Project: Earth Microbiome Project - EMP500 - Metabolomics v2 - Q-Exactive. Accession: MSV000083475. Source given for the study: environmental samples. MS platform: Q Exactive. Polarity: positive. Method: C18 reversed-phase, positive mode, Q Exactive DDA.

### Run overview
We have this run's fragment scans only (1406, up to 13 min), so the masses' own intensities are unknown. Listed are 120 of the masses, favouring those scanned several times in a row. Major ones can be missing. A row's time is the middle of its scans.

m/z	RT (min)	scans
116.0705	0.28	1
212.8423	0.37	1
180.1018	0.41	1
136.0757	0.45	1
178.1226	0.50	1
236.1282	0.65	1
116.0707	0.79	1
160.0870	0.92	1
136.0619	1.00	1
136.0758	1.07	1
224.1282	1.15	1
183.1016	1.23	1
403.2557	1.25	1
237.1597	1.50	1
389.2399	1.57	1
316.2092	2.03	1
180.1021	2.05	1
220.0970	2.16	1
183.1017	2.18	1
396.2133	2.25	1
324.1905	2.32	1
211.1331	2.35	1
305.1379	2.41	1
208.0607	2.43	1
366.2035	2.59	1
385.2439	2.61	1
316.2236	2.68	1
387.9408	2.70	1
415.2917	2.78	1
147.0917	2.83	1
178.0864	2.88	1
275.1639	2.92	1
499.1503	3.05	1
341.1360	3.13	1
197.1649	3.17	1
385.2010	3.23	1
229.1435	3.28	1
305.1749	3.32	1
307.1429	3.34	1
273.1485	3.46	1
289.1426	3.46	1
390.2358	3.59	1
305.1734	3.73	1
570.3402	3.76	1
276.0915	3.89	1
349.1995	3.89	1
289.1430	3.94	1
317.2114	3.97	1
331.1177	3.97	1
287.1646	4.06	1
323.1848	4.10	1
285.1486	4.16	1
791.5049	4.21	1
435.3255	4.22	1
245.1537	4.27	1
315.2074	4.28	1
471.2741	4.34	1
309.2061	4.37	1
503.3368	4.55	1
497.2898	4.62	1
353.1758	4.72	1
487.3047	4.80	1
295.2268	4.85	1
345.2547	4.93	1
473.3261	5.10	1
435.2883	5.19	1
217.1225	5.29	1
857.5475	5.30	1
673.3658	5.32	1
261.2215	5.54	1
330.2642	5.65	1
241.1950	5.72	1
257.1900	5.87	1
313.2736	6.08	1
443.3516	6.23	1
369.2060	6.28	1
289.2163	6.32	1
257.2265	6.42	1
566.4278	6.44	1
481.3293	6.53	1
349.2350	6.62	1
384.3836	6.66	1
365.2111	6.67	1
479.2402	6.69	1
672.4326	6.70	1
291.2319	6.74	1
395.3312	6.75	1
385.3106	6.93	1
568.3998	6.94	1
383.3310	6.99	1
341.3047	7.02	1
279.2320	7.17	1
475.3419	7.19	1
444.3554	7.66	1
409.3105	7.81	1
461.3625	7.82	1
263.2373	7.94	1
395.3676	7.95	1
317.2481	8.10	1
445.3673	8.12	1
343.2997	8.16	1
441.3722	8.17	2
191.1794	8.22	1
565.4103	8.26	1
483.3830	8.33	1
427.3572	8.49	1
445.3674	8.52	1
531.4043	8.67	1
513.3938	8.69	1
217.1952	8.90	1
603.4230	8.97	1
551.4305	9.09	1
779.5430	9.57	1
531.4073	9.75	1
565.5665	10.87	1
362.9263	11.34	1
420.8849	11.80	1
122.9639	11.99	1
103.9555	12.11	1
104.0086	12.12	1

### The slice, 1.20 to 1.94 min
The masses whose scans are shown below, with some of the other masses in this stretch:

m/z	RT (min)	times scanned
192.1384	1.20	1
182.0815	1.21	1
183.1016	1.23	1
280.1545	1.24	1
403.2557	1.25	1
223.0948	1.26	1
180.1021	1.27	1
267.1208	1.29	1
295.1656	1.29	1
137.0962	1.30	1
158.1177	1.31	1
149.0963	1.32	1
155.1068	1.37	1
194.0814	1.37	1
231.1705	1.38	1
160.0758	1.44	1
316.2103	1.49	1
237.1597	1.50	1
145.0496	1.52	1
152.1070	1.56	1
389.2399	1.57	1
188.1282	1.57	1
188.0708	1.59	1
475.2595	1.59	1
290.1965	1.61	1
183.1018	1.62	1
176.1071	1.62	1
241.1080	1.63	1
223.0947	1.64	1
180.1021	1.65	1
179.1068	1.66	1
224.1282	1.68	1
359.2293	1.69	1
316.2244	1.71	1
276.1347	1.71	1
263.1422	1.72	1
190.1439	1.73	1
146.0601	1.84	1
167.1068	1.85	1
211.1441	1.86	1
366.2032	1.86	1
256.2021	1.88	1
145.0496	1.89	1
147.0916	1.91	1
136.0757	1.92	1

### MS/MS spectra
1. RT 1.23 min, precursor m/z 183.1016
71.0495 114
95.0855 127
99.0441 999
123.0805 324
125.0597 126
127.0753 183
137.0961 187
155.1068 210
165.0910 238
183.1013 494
Composition C10H15O3+; not identified further. Confidence 1.00.
Annotated peaks: 71.0495: C4H7O+; 95.0855: C7H11+ loss of C3H4O3; 99.0441: C5H7O2+ loss of C5H8O; 123.0805: C8H11O+ loss of C2H4O2; 125.0597: C7H9O2+ loss of C3H6O; 127.0753: C7H11O2+ loss of C3H4O; 137.0961: C9H13O+ loss of CH2O2; 155.1068: C9H15O2+ loss of CO; 165.0910: C10H13O2+ loss of H2O; 183.1013: C10H15O3+ (precursor)

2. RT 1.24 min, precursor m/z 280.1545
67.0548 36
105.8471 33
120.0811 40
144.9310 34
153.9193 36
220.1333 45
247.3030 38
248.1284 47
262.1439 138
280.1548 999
Composition C15H22NO4+; not identified further. Confidence 0.92.
Annotated peaks: 67.0548: C5H7+; 120.0811: C8H10N+; 220.1333: C13H18NO2+ loss of C2H4O2; 248.1284: C14H18NO3+ loss of CH4O; 262.1439: C15H20NO3+ loss of H2O; 280.1548: C15H22NO4+ (precursor)

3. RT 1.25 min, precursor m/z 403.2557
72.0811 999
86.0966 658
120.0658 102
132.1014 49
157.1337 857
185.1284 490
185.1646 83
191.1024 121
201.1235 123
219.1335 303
C18H35N4O6+; most likely C18H34N4O6 as [M+H]+. No structure assigned. Confidence 0.97.
Annotated peaks: 72.0811: C4H10N+; 86.0966: C5H12N+; 120.0658: C4H10NO3+; 132.1014: C6H14NO2+; 157.1337: C8H17N2O+; 185.1284: C9H17N2O2+; 185.1646: C10H21N2O+; 191.1024: C7H15N2O4+; 201.1235: C9H17N2O3+; 219.1335: C9H19N2O4+

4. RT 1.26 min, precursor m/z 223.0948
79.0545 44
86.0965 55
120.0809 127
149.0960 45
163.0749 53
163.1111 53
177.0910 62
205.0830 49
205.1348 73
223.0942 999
Losses from the precursor: C2H4O2 to 163.0749. By mass alone: 149.0960 C10H13O+, 120.0809 C8H10N+, 86.0965 C5H12N+, 79.0545 C6H7+. Commonly read as 120.0809 (phenylalanine immonium), 86.0965 (leucine or isoleucine immonium), though other structures fit.

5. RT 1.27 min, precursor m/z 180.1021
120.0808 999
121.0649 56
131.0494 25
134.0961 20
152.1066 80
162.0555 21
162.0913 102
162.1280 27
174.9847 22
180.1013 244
Composition C10H14NO2+; not identified further. Confidence 1.00.
Annotated peaks: 120.0808: C8H10N+ loss of C2H4O2; 121.0649: C8H9O+ loss of C2H5NO; 152.1066: C9H14NO+ loss of CO; 162.0913: C10H12NO+ loss of H2O; 180.1013: C10H14NO2+ (precursor)

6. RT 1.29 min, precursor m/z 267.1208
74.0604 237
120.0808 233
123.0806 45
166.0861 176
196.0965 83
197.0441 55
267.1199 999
By mass alone: 123.0806 C8H11O+, 120.0808 C8H10N+, 74.0604 C3H8NO+. Commonly read as 120.0808 (phenylalanine immonium), though other structures fit.

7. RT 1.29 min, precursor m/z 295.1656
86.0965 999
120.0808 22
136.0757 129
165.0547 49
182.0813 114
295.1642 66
Tentatively H-Leu-Tyr-OH, CC(C)CC(N)C(=O)NC(Cc1ccc(O)cc1)C(=O)O or a related isomer (C15H22N2O4, [M+H]+). Confidence 0.65.
Annotated peaks: 86.0965: C5H12N+; 136.0757: C8H10NO+; 165.0547: C9H9O3+; 182.0813: C9H12NO3+; 295.1642: C15H23N2O4+ (precursor)

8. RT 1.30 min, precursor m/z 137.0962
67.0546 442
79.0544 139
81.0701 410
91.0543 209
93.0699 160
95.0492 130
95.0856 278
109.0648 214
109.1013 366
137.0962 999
Composition C9H13O+; not identified further. Confidence 1.00.
Annotated peaks: 67.0546: C5H7+ loss of C4H6O; 79.0544: C6H7+ loss of C3H6O; 81.0701: C6H9+ loss of C3H4O; 91.0543: C7H7+ loss of C2H6O; 93.0699: C7H9+ loss of C2H4O; 95.0492: C6H7O+ loss of C3H6; 95.0856: C7H11+ loss of C2H2O; 109.0648: C7H9O+ loss of C2H4; 109.1013: C8H13+ loss of CO; 137.0962: C9H13O+ (precursor)

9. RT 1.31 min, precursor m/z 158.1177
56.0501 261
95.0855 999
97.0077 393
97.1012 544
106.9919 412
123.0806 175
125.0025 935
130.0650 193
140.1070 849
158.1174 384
Composition C8H16NO2+; not identified further. Confidence 0.99.
Annotated peaks: 56.0501: C3H6N+; 95.0855: C7H11+ loss of CH5NO2; 97.1012: C7H13+ loss of CH3NO2; 123.0806: C8H11O+ loss of H2O + NH3; 140.1070: C8H14NO+ loss of H2O; 158.1174: C8H16NO2+ (precursor)

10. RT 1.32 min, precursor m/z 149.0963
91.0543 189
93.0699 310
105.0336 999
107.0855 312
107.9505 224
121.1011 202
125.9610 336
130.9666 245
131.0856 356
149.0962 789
Composition C10H13O+; not identified further. Confidence 1.00.
Annotated peaks: 91.0543: C7H7+ loss of C3H6O; 93.0699: C7H9+ loss of C3H4O; 105.0336: C7H5O+ loss of C3H8; 107.0855: C8H11+ loss of C2H2O; 131.0856: C10H11+ loss of H2O; 149.0962: C10H13O+ (precursor)

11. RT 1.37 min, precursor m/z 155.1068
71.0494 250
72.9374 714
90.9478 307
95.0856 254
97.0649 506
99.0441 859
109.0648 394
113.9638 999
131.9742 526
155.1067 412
C9H15O2+; most likely C9H14O2 as [M+H]+. No structure assigned. Confidence 0.85.
Annotated peaks: 71.0494: C4H7O+ loss of C5H8O; 95.0856: C7H11+ loss of C2H4O2; 97.0649: C6H9O+ loss of C3H6O; 99.0441: C5H7O2+ loss of C4H8; 109.0648: C7H9O+ loss of C2H6O; 155.1067: C9H15O2+ (precursor)

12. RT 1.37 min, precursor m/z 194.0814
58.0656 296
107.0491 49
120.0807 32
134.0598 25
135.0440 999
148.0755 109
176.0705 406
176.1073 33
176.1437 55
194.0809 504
Composition C10H12NO3+; not identified further. Confidence 0.99.
Chance of each structure for C10H11NO3 [M+H]+: Phenylacetylglycine, O=C(O)CNC(=O)Cc1ccccc1, p=0.21; something else, p=0.79
Annotated peaks: 58.0656: C3H8N+; 107.0491: C7H7O+ loss of C3H5NO2; 135.0440: C8H7O2+ loss of C2H5NO; 148.0755: C9H10NO+ loss of CH2O2; 176.0705: C10H10NO2+ loss of H2O; 194.0809: C10H12NO3+ (precursor)

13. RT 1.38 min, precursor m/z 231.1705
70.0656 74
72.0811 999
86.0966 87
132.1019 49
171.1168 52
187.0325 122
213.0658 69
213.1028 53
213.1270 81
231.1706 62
C11H23N2O3+; most likely C11H22N2O3 as [M+H]+. No structure assigned. A better scan would help confirm this. Confidence 0.90.
Chance of each structure for C11H22N2O3 [M+H]+: Valylleucine, CC(C)CC(NC(=O)C(N)C(C)C)C(=O)O, p=0.22; ValylIsoleucine, CCC(C)C(NC(=O)C(N)C(C)C)C(=O)O, p=0.05; something else, p=0.73
Annotated peaks: 70.0656: C4H8N+; 72.0811: C4H10N+; 86.0966: C5H12N+; 132.1019: C6H14NO2+ loss of C5H9NO; 231.1706: C11H23N2O3+ (precursor)

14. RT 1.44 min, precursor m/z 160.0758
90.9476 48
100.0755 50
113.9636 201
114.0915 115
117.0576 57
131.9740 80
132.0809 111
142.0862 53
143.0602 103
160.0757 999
Tentative composition C10H10NO+.

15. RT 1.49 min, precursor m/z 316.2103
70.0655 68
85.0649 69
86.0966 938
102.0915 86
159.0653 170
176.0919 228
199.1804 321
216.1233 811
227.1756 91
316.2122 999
[M+H]+ of C16H29NO5; best candidate, uncertain: COC(=O)CCC(=O)OCCN1C(C)(C)CC(O)CC1(C)C. Confidence 0.56.
Chance of each structure for C16H29NO5 [M+H]+: COC(=O)CCC(=O)OCCN1C(C)(C)CC(O)CC1(C)C, p=0.56; C=C(CC(=O)OC)OOCCN1C(C)(C)CC(O)CC1(C)C, p=0.04; something else, p=0.40
Annotated peaks: 70.0655: C4H8N+; 85.0649: C5H9O+; 86.0966: C5H12N+; 102.0915: C5H12NO+; 159.0653: C7H11O4+; 176.0919: C7H14NO4+; 216.1233: C10H18NO4+; 316.2122: C16H30NO5+ (precursor)

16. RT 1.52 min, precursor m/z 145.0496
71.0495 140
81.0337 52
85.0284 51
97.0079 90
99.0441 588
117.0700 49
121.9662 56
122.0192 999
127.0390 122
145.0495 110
Composition C6H9O4+; not identified further.

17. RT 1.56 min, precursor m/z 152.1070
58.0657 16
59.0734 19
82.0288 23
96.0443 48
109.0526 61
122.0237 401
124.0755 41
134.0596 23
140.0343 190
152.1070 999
Tentative composition C9H14NO+.

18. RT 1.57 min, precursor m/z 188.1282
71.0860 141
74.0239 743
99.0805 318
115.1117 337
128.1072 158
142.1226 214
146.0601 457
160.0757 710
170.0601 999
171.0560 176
Composition C9H18NO3+; not identified further.

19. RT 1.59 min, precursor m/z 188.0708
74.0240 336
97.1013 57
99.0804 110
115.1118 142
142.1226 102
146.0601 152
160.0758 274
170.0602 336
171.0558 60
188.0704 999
Composition C11H10NO2+; not identified further. Confidence 0.99.
Annotated peaks: 74.0240: C2H4NO2+; 146.0601: C9H8NO+ loss of C2H2O; 160.0758: C10H10NO+ loss of CO; 170.0602: C11H8NO+ loss of H2O; 188.0704: C11H10NO2+ (precursor)

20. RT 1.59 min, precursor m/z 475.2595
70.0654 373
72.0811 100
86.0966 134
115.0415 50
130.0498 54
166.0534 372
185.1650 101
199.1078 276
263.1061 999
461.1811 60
By mass alone: 130.0498 C5H8NO3+, 86.0966 C5H12N+, 72.0811 C4H10N+, 70.0654 C4H8N+. Commonly read as 70.0654 (proline immonium), though other structures fit.

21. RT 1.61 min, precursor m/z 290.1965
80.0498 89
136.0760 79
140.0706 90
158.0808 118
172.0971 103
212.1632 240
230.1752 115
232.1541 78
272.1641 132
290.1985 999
Losses from the precursor: C2H4O2 to 230.1752. By mass alone: 172.0971 C8H14NO3+, 158.0808 C7H12NO3+, 80.0498 C5H6N+.

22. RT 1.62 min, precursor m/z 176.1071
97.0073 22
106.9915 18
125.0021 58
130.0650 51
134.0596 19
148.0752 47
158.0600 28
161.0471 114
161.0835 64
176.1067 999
C11H14NO+; most likely C11H13NO as [M+H]+. No structure assigned.

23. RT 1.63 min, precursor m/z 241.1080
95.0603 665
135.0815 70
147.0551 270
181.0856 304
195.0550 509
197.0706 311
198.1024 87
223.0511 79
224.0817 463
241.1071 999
Best formula C13H12N4O as [M+H]+; not identified further.
Annotated peaks: 95.0603: C5H7N2+; 135.0815: C9H11O+; 147.0551: C8H7N2O+ loss of C5H6N2; 195.0550: C12H7N2O+ loss of CH6N2; 197.0706: C12H9N2O+ loss of CH4N2; 198.1024: C12H12N3+ loss of HNCO; 224.0817: C13H10N3O+ loss of NH3; 241.1071: C13H13N4O+ (precursor)

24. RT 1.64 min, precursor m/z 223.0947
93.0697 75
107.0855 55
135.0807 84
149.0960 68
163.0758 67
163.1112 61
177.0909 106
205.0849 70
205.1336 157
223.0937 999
Losses from the precursor: H2O to 205.0849. By mass alone: 149.0960 C10H13O+, 107.0855 C8H11+, 93.0697 C7H9+.

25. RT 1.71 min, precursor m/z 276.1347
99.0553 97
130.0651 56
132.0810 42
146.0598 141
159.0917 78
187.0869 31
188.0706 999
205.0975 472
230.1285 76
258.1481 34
[M+H]+ of C14H17N3O3; probably Alanyl-tryptophan, CC(N)C(=O)NC(Cc1c[nH]c2ccccc12)C(=O)O or a near isomer. Confidence 0.73.
Annotated peaks: 99.0553: C4H7N2O+; 130.0651: C9H8N+; 132.0810: C9H10N+; 146.0598: C9H8NO+; 159.0917: C10H11N2+; 188.0706: C11H10NO2+ loss of C3H8N2O; 205.0975: C11H13N2O2+ loss of C3H5NO; 230.1285: C13H16N3O+ loss of CH2O2

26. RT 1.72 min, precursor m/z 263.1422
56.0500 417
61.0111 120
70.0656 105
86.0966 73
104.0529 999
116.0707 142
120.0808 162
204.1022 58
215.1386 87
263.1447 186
C11H23N2O3S+; most likely C11H22N2O3S as [M+H]+. No structure assigned. Confidence 0.95. Likely class: Carboxylic acids and derivatives.
Annotated peaks: 56.0500: C3H6N+; 61.0111: C2H5S+; 70.0656: C4H8N+; 86.0966: C5H12N+; 104.0529: C4H10NS+; 116.0707: C5H10NO2+; 120.0808: C8H10N+; 215.1386: C10H19N2O3+ loss of CH4S; 263.1447: C11H23N2O3S+ (precursor)

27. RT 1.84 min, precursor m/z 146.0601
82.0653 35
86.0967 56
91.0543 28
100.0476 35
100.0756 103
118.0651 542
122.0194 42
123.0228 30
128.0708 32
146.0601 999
Composition C9H8NO+; not identified further. Confidence 1.00.
Annotated peaks: 91.0543: C7H7+ loss of C2HNO; 118.0651: C8H8N+ loss of CO; 146.0601: C9H8NO+ (precursor)

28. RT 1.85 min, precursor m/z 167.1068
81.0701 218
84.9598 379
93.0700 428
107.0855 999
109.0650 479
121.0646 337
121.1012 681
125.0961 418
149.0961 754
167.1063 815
Composition C10H15O2+; not identified further. Confidence 1.00.
Annotated peaks: 81.0701: C6H9+ loss of C4H6O2; 93.0700: C7H9+ loss of C3H6O2; 107.0855: C8H11+ loss of C2H4O2; 109.0650: C7H9O+ loss of C3H6O; 121.0646: C8H9O+ loss of C2H6O; 125.0961: C8H13O+ loss of C2H2O; 149.0961: C10H13O+ loss of H2O; 167.1063: C10H15O2+ (precursor)

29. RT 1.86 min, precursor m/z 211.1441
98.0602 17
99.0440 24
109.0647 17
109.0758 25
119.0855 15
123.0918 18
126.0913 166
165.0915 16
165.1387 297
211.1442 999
C11H19N2O2+; most likely C11H18N2O2 as [M+H]+. No structure assigned. Confidence 0.86.
Chance of each structure for C11H18N2O2 [M+H]+: Cyclo(proline-leucine), CC(C)CC1NC(=O)C2CCCN2C1=O, p=0.48; 2-(3,5-dimethylpyrazol-1-yl)hexanoic acid, CCCCC(C(=O)O)n1nc(C)cc1C, p=0.03; something else, p=0.49
Annotated peaks: 98.0602: C5H8NO+; 99.0440: C5H7O2+; 109.0647: C7H9O+; 109.0758: C6H9N2+; 119.0855: C9H11+ loss of C2H8N2O2; 123.0918: C7H11N2+ loss of C4H8O2; 126.0913: C7H12NO+ loss of C4H7NO; 165.0915: C10H13O2+ loss of CH6N2; 165.1387: C10H17N2+ loss of CH2O2; 211.1442: C11H19N2O2+ (precursor)

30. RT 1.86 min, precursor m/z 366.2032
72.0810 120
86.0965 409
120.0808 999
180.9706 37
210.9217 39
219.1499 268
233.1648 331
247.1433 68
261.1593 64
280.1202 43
Tentatively Phe-Leu-Ser, CC(C)CC(NC(=O)C(N)Cc1ccccc1)C(=O)NC(CO)C(=O)O or a related isomer (C18H27N3O5, [M+H]+). Confidence 0.52. Likely class: Polypeptides.
Chance of each structure for C18H27N3O5 [M+H]+: Phe-Ile-Ser, CCC(C)C(NC(=O)C(N)Cc1ccccc1)C(=O)NC(CO)C(=O)O, p=0.17; Phe-Leu-Ser, CC(C)CC(NC(=O)C(N)Cc1ccccc1)C(=O)NC(CO)C(=O)O, p=0.17; Leu-Phe-Ser, CC(C)CC(N)C(=O)NC(Cc1ccccc1)C(=O)NC(CO)C(=O)O, p=0.03; something else, p=0.63
Annotated peaks: 72.0810: C4H10N+; 86.0965: C5H12N+; 120.0808: C8H10N+; 219.1499: C13H19N2O+; 233.1648: C14H21N2O+; 247.1433: C14H19N2O2+; 261.1593: C15H21N2O2+

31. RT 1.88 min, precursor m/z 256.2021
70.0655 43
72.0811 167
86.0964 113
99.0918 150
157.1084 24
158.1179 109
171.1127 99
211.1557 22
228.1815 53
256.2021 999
Tentative formulas, best first: C13H26N3O2+, score 0.79. If C13H26N3O2+: fragment formulas: 171.1127 C8H15N2O2+, 158.1179 C8H16NO2+, 99.0918 C5H11N2+, 86.0964 C5H12N+, 72.0811 C4H10N+, 70.0655 C4H8N+.

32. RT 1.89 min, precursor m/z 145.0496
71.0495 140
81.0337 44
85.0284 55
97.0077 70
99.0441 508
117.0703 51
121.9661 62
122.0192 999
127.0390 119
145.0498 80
Composition C6H9O4+; not identified further.

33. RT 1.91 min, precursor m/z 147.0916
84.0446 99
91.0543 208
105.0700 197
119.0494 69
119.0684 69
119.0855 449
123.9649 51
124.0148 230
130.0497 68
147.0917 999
C9H11N2+; most likely C9H10N2 as [M+H]+. No structure assigned.

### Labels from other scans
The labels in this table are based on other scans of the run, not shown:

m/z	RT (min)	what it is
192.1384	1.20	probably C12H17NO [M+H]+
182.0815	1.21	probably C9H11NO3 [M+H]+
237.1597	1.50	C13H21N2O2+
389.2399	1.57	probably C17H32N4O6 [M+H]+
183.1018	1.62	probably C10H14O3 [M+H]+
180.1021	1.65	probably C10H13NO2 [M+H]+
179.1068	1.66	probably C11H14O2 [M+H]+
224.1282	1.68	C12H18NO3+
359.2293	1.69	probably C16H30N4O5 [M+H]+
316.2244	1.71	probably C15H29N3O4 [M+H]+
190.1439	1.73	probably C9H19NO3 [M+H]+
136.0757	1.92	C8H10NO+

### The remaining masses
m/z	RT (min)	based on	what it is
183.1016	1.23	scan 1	C10H15O3+
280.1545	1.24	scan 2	C15H22NO4+
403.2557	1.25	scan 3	probably C18H34N4O6 [M+H]+
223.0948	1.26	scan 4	unknown
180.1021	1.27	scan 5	C10H14NO2+
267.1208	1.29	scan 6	unknown
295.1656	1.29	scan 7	tentatively H-Leu-Tyr-OH or an isomer, C15H22N2O4 [M+H]+
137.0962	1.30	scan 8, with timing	probably [M+H-H2O]+ of the molecule that gives 155.1068 (C9H14O2)
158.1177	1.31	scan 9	C8H16NO2+
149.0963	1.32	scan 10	C10H13O+
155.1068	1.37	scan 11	probably C9H14O2 [M+H]+
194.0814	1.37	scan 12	C10H12NO3+
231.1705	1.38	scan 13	probably C11H22N2O3 [M+H]+
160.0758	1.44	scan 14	tentatively C10H10NO+
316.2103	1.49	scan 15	tentatively COC(=O)CCC(=O)OCCN1C(C)(C)CC(O)CC1(C)C, C16H29NO5 [M+H]+, usually a lab contaminant
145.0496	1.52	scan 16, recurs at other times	probably C6H9O4+ (perhaps background, or a peak's tail)
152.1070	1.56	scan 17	tentatively C9H14NO+
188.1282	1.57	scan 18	probably C9H18NO3+
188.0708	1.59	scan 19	C11H10NO2+
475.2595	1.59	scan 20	unknown
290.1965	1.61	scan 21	unknown
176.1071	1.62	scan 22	probably C11H13NO [M+H]+
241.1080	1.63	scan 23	probably C13H12N4O [M+H]+
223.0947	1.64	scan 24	unknown
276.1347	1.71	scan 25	likely Alanyl-tryptophan or an isomer, C14H17N3O3 [M+H]+
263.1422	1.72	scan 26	probably C11H22N2O3S [M+H]+
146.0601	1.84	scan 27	C9H8NO+
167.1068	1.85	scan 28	C10H15O2+
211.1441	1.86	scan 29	probably C11H18N2O2 [M+H]+
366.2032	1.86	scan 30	tentatively Phe-Leu-Ser or an isomer, C18H27N3O5 [M+H]+
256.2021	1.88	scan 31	unknown
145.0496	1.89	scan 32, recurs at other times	probably C6H9O4+ (perhaps background, or a peak's tail)
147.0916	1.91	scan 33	probably C9H10N2 [M+H]+

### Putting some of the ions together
- At 1.37 min, 2 masses probably come from one molecule, C9H14O2: 155.1068 [M+H]+ and 137.0962 [M+H-H2O]+.